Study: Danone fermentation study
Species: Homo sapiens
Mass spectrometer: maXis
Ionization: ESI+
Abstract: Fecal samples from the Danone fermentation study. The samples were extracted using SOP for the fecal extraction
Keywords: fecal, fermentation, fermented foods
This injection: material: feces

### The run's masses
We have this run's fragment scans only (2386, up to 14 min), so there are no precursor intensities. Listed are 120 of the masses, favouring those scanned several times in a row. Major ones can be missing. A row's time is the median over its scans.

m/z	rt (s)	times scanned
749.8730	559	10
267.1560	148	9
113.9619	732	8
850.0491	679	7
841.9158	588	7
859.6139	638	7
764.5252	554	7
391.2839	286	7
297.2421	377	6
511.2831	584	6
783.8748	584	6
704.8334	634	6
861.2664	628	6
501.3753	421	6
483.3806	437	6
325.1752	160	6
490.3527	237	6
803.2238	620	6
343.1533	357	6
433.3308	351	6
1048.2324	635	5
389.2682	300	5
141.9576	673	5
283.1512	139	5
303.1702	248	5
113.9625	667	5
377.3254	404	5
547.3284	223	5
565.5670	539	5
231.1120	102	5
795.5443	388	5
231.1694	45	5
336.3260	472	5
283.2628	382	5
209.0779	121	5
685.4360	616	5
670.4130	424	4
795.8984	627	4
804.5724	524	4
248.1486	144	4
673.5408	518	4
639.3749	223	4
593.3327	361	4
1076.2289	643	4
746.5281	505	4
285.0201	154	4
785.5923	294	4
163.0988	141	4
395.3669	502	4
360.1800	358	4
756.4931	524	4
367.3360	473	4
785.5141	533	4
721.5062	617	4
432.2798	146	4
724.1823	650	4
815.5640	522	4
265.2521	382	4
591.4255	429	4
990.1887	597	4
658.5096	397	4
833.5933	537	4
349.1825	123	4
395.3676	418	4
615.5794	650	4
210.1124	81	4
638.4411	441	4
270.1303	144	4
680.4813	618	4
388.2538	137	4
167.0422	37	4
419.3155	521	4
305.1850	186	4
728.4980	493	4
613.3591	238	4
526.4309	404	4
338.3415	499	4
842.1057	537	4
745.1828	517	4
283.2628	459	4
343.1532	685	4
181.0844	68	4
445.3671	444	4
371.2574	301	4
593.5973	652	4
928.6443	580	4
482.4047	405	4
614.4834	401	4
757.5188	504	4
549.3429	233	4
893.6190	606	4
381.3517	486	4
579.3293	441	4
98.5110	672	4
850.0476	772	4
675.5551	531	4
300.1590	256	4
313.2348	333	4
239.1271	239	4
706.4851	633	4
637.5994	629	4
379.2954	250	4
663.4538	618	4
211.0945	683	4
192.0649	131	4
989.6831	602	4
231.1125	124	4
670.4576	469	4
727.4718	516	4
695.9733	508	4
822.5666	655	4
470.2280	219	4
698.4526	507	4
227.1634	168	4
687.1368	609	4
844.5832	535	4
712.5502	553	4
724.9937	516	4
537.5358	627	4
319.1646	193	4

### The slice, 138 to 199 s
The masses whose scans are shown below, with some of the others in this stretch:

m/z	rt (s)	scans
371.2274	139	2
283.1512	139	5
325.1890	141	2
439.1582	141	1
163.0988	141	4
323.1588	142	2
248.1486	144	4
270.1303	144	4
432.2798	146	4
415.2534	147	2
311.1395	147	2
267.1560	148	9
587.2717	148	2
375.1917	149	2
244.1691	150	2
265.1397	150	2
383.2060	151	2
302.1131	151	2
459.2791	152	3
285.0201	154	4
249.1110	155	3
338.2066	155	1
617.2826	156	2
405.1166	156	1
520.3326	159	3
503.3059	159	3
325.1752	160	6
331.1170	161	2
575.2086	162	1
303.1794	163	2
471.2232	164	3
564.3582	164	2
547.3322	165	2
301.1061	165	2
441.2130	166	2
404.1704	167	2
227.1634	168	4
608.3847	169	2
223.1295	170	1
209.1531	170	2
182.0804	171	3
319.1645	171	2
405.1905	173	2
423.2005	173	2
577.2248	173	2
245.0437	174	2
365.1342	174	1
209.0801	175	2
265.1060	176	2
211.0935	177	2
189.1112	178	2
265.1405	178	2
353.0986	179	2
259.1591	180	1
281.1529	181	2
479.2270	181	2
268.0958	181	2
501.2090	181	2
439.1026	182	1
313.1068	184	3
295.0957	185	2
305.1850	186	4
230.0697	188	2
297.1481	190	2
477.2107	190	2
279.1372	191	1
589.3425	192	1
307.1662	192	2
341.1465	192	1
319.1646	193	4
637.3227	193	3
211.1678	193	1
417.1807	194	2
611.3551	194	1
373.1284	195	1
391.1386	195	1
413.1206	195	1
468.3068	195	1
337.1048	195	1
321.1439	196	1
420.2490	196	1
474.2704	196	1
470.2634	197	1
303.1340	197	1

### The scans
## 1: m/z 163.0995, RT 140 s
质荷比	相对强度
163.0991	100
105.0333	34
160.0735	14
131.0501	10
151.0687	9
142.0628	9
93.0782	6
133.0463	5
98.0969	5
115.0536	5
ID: Not annotated.

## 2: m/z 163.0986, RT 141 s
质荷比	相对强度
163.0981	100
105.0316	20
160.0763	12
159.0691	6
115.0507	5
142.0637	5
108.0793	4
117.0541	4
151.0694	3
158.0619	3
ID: No annotation.

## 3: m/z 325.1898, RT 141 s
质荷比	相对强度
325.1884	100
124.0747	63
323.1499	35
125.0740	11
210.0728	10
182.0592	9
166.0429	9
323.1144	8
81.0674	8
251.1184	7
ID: Ion formula probably C20H25N2O2+. This scan alone may not settle the call.

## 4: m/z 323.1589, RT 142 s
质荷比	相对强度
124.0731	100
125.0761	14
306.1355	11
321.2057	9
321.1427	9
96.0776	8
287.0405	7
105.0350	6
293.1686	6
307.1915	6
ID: Ion formula probably C16H23N2O5+. This scan alone may not settle the call. Much of the strong signal is not assigned to this ion.

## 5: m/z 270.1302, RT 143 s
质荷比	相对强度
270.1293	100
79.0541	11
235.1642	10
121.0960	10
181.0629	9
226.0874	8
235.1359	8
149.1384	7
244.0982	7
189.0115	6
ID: Ion formula probably C11H21NNaO5+. This ion alone may not settle the call.

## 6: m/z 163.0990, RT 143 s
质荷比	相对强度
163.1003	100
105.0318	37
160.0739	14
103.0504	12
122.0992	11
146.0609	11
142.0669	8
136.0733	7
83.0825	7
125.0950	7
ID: Unassigned.

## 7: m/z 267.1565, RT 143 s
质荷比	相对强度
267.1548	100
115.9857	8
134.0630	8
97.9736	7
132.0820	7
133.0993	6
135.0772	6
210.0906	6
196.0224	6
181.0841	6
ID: The ion is C13H24NaO4+. This scan alone may not settle the call.

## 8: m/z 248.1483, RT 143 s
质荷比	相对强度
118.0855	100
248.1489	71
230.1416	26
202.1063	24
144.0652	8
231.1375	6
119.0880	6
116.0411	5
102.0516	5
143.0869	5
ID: C11H22NO5+; most likely C11H21NO5 as [M+H]+. No structure assigned. This scan alone may not settle the call. Confidence 0.73.
Assigned peaks:
  248.1489 = C11H22NO5+ precursor
  202.1063 = C9H16NO4+ (C2H6O lost)
  144.0652 = C6H10NO3+
  118.0855 = C5H12NO2+

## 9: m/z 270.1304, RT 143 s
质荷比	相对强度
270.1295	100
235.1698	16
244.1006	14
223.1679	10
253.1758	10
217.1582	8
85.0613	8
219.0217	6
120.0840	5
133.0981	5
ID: Elutes with scan 8, and together they fit one molecule, C11H21NO5, as [M+H]+ there and [M+Na]+ here. That would make the ion C11H21NNaO5+.

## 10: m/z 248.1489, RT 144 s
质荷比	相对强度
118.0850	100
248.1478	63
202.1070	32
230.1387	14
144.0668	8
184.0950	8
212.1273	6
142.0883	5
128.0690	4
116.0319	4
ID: C11H22NO5+; most likely C11H21NO5 as [M+H]+. No structure assigned. This scan alone may not settle the call. Confidence 0.78.
Assigned peaks:
  248.1478 = C11H22NO5+ precursor
  212.1273 = C11H18NO3+ (2 H2O lost)
  202.1070 = C9H16NO4+ (C2H6O lost)
  184.0950 = C9H14NO3+
  128.0690 = C6H10NO2+
  118.0850 = C5H12NO2+

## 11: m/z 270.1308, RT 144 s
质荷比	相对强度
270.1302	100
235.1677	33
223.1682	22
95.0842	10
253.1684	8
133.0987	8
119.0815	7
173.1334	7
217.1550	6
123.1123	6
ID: Comes out with scan 8, and together they fit one molecule, C11H21NO5, as [M+H]+ there and [M+Na]+ here. The ion is then C11H21NNaO5+.

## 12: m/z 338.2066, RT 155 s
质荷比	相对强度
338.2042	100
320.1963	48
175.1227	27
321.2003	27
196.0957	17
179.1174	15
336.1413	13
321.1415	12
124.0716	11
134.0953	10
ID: By mass alone: 134.0953 C9H12N+.

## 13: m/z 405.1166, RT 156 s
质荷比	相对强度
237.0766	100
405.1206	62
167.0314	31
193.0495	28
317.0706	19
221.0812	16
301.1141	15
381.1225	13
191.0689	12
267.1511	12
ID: Candidate ion formulas, none certain: C19H16F3N4O3+, score 0.20.

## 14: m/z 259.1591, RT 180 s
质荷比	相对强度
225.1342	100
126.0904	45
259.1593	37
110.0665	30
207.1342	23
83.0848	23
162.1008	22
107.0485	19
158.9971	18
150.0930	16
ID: By mass alone: 126.0904 C7H12NO+.

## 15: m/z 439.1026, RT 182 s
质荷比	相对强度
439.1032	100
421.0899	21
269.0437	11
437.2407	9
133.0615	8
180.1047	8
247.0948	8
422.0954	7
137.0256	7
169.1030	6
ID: Losses from the precursor: H2O to 421.0899.

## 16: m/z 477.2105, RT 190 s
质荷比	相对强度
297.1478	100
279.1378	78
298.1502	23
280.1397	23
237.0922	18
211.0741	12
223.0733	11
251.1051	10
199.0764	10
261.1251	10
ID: C25H33O9+; most likely C25H32O9 as [M+H]+. No structure assigned.

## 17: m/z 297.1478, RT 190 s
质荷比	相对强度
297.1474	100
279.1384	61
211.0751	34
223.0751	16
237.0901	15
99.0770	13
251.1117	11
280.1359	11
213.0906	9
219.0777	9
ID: Ion formula probably C19H21O3+.

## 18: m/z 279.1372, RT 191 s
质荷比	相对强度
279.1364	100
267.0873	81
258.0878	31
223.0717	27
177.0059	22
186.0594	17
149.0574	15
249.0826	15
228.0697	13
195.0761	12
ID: The ion is C19H19O2+. This scan alone may not settle the call. Much of the strong signal is not assigned to this ion.

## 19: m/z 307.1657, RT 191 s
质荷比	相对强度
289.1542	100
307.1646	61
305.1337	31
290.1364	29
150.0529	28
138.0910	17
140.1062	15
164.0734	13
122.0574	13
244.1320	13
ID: Ion formula probably C16H23N2O4+. This scan alone may not settle the call. Confidence 0.81.
Assigned peaks:
  307.1646 = C16H23N2O4+ precursor
  290.1364 = C16H20NO4+ (NH3 lost)
  289.1542 = C16H21N2O3+ (H2O lost)
  244.1320 = C15H18NO2+ (CH5NO2 lost)
  140.1062 = C8H14NO+
  138.0910 = C8H12NO+

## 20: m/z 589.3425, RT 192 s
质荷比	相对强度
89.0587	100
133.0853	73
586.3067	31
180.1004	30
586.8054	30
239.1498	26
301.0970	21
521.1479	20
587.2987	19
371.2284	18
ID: Ion formula probably C26H53O14+. This scan alone may not settle the call.

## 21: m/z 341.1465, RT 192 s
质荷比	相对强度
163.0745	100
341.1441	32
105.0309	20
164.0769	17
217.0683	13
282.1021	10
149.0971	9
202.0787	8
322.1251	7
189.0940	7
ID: Ion formula probably C17H22N2NaO4+. Confidence 0.53.
Assigned peaks:
  341.1441 = C17H22N2NaO4+ precursor
  163.0745 = C10H11O2+
  105.0309 = C5H6NaO+

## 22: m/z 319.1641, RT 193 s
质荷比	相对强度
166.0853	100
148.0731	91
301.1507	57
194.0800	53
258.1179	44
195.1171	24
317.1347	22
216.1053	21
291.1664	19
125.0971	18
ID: No annotation.

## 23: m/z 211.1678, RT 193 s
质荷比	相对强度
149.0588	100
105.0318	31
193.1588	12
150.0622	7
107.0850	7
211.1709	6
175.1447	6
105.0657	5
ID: By mass alone: 107.0850 C8H11+.

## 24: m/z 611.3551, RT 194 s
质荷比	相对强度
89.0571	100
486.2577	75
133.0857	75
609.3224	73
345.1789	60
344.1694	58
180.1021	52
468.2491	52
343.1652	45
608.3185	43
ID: Ion formula probably C34H52NaO8+. This scan alone may not settle the call.

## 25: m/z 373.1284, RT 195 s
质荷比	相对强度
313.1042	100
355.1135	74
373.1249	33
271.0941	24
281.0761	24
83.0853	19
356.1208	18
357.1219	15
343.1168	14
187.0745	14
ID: Ion formula probably C20H21O7+.

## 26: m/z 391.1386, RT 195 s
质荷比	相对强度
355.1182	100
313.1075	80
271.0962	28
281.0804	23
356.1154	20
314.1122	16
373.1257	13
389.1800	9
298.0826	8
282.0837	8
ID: Ion formula probably C20H23O8+. This scan alone may not settle the call.

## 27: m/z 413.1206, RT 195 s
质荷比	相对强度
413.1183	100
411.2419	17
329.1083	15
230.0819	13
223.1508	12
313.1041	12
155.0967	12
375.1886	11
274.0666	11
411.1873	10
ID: Ion formula probably C20H22NaO8+. This ion alone may not settle the call.

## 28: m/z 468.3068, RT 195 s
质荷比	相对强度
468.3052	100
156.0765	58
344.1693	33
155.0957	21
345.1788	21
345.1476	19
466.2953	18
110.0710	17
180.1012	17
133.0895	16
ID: Ion formula probably C24H42N3O6+. This scan alone may not settle the call.

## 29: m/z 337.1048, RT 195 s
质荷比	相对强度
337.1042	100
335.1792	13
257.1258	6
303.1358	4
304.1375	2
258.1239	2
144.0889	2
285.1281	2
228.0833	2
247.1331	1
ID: Ion formula probably C18H18NaO5+. This scan alone may not settle the call.

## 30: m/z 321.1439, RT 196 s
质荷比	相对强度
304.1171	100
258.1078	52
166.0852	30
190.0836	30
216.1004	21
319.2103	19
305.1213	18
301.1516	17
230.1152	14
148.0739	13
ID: Losses from the precursor: NH3 to 304.1171.

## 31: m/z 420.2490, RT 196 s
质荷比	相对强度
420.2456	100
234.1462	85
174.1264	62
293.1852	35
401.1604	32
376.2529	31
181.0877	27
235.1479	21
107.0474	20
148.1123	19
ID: Ion formula probably C22H34N3O5+.

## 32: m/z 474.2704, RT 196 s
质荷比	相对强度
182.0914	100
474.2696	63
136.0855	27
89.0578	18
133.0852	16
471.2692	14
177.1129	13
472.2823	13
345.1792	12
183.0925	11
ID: Ion formula probably C24H36N5O5+. Confidence 0.59.
Assigned peaks:
  474.2696 = C24H36N5O5+ precursor
  345.1792 = C19H25N2O4+
  182.0914 = C8H12N3O2+
  136.0855 = C7H10N3+

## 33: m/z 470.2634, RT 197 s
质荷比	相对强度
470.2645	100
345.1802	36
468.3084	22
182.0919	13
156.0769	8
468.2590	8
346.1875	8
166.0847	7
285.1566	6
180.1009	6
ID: Ion formula probably C26H36N3O5+. Possibly formed in the source. Confidence 0.58.
Assigned peaks:
  470.2645 = C26H36N3O5+ precursor
  346.1875 = C19H26N2O4+•
  345.1802 = C19H25N2O4+
  285.1566 = C14H23NO5+•
  182.0919 = C8H12N3O2+
  180.1009 = C10H14NO2+
  166.0847 = C9H12NO2+

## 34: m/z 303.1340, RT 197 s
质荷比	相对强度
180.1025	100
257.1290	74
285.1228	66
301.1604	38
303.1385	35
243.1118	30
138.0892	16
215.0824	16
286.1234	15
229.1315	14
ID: Ion formula probably C16H19N2O4+.

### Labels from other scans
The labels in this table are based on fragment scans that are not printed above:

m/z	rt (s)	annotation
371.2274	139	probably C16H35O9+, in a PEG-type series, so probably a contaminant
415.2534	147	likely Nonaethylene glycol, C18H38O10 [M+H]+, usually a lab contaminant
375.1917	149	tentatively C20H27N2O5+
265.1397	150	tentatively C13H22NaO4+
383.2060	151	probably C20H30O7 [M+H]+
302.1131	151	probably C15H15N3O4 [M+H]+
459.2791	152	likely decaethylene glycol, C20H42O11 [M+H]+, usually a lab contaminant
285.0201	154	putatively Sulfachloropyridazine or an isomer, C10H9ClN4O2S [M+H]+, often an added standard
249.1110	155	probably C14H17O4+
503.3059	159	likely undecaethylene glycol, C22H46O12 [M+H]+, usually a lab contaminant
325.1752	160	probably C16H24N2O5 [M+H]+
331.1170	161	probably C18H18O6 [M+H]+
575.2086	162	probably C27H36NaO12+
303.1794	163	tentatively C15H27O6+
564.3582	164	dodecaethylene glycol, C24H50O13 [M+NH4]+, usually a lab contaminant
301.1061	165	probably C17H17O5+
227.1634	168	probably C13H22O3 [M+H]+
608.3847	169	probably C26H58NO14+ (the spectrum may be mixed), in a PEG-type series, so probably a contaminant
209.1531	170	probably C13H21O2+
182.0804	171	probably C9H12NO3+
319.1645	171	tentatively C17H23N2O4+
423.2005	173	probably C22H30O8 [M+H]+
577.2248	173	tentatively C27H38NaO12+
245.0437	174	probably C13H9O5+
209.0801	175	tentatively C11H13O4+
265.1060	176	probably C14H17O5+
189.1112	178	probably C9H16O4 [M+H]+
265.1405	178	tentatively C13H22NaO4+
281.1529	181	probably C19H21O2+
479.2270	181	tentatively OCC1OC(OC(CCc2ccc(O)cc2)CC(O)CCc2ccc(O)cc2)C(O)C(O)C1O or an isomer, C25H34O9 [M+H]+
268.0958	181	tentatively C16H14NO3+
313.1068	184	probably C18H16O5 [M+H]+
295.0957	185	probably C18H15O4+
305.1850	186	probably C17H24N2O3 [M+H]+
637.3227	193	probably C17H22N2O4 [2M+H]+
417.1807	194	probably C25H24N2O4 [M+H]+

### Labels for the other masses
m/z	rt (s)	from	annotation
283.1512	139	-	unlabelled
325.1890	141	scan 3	tentatively C20H25N2O2+
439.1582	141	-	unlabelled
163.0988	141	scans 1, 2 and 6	unlabelled
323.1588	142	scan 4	tentatively C16H23N2O5+ (the spectrum may be mixed)
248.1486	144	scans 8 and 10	probably C11H21NO5 [M+H]+
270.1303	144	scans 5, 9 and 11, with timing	probably [M+Na]+ of the molecule that gives 248.1486 (C11H21NO5)
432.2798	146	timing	probably [M+NH4]+ of the molecule that gives 415.2534 (likely Nonaethylene glycol), usually a lab contaminant
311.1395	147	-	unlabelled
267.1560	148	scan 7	probably C13H24NaO4+
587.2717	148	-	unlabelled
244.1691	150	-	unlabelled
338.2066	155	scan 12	unlabelled
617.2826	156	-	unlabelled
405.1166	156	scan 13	unlabelled
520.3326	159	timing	probably [M+NH4]+ of the molecule that gives 503.3059 (likely undecaethylene glycol), usually a lab contaminant
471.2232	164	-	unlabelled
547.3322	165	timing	probably [M+H]+ of the molecule that gives 564.3582 (dodecaethylene glycol), usually a lab contaminant
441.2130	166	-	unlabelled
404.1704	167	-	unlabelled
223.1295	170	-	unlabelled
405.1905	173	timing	probably [M+H-H2O]+ of the molecule that gives 423.2005 (C22H30O8)
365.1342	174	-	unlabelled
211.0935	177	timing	probably [M+Na]+ of the molecule that gives 189.1112 (C9H16O4)
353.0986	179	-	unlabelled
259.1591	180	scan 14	unlabelled
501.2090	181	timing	probably [M+Na]+ of the molecule that gives 479.2270 (C25H34O9)
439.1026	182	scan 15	unlabelled
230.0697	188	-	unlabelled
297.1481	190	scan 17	tentatively C19H21O3+
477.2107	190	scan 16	probably C25H32O9 [M+H]+
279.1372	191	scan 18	probably C19H19O2+ (the spectrum may be mixed)
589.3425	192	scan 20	tentatively C26H53O14+
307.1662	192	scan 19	tentatively C16H23N2O4+
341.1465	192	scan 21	tentatively C17H22N2NaO4+
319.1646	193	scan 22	unlabelled
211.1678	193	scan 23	unlabelled
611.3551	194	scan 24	tentatively C34H52NaO8+
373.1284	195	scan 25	tentatively C20H21O7+
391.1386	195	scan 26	tentatively C20H23O8+
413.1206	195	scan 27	tentatively C20H22NaO8+
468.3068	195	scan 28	tentatively C24H42N3O6+
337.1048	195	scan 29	tentatively C18H18NaO5+
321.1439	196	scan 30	unlabelled
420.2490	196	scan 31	tentatively C22H34N3O5+
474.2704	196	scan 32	tentatively C24H36N5O5+
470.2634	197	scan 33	tentatively C26H36N3O5+
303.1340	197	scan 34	tentatively C16H19N2O4+

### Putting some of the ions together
- At 144 s, 2 masses probably come from one molecule, C11H21NO5: 248.1486 [M+H]+ and 270.1303 [M+Na]+.
- At 147 s, 2 masses probably come from one molecule, likely Nonaethylene glycol (C18H38O10), usually a lab contaminant: 415.2534 [M+H]+ and 432.2798 [M+NH4]+.
- At 159 s, 2 masses probably come from one molecule, likely undecaethylene glycol (C22H46O12), usually a lab contaminant: 503.3059 [M+H]+ and 520.3326 [M+NH4]+.
- At 164 s, 2 masses probably come from one molecule, dodecaethylene glycol (C24H50O13), usually a lab contaminant: 564.3582 [M+NH4]+ and 547.3322 [M+H]+.
- At 173 s, 2 masses probably come from one molecule, C22H30O8: 423.2005 [M+H]+ and 405.1905 [M+H-H2O]+.
- At 178 s, 2 masses probably come from one molecule, C9H16O4: 189.1112 [M+H]+ and 211.0935 [M+Na]+.
- At 181 s, 2 masses probably come from one molecule, tentatively OCC1OC(OC(CCc2ccc(O)cc2)CC(O)CCc2ccc(O)cc2)C(O)C(O)C1O or an isomer (C25H34O9): 479.2270 [M+H]+ and 501.2090 [M+Na]+.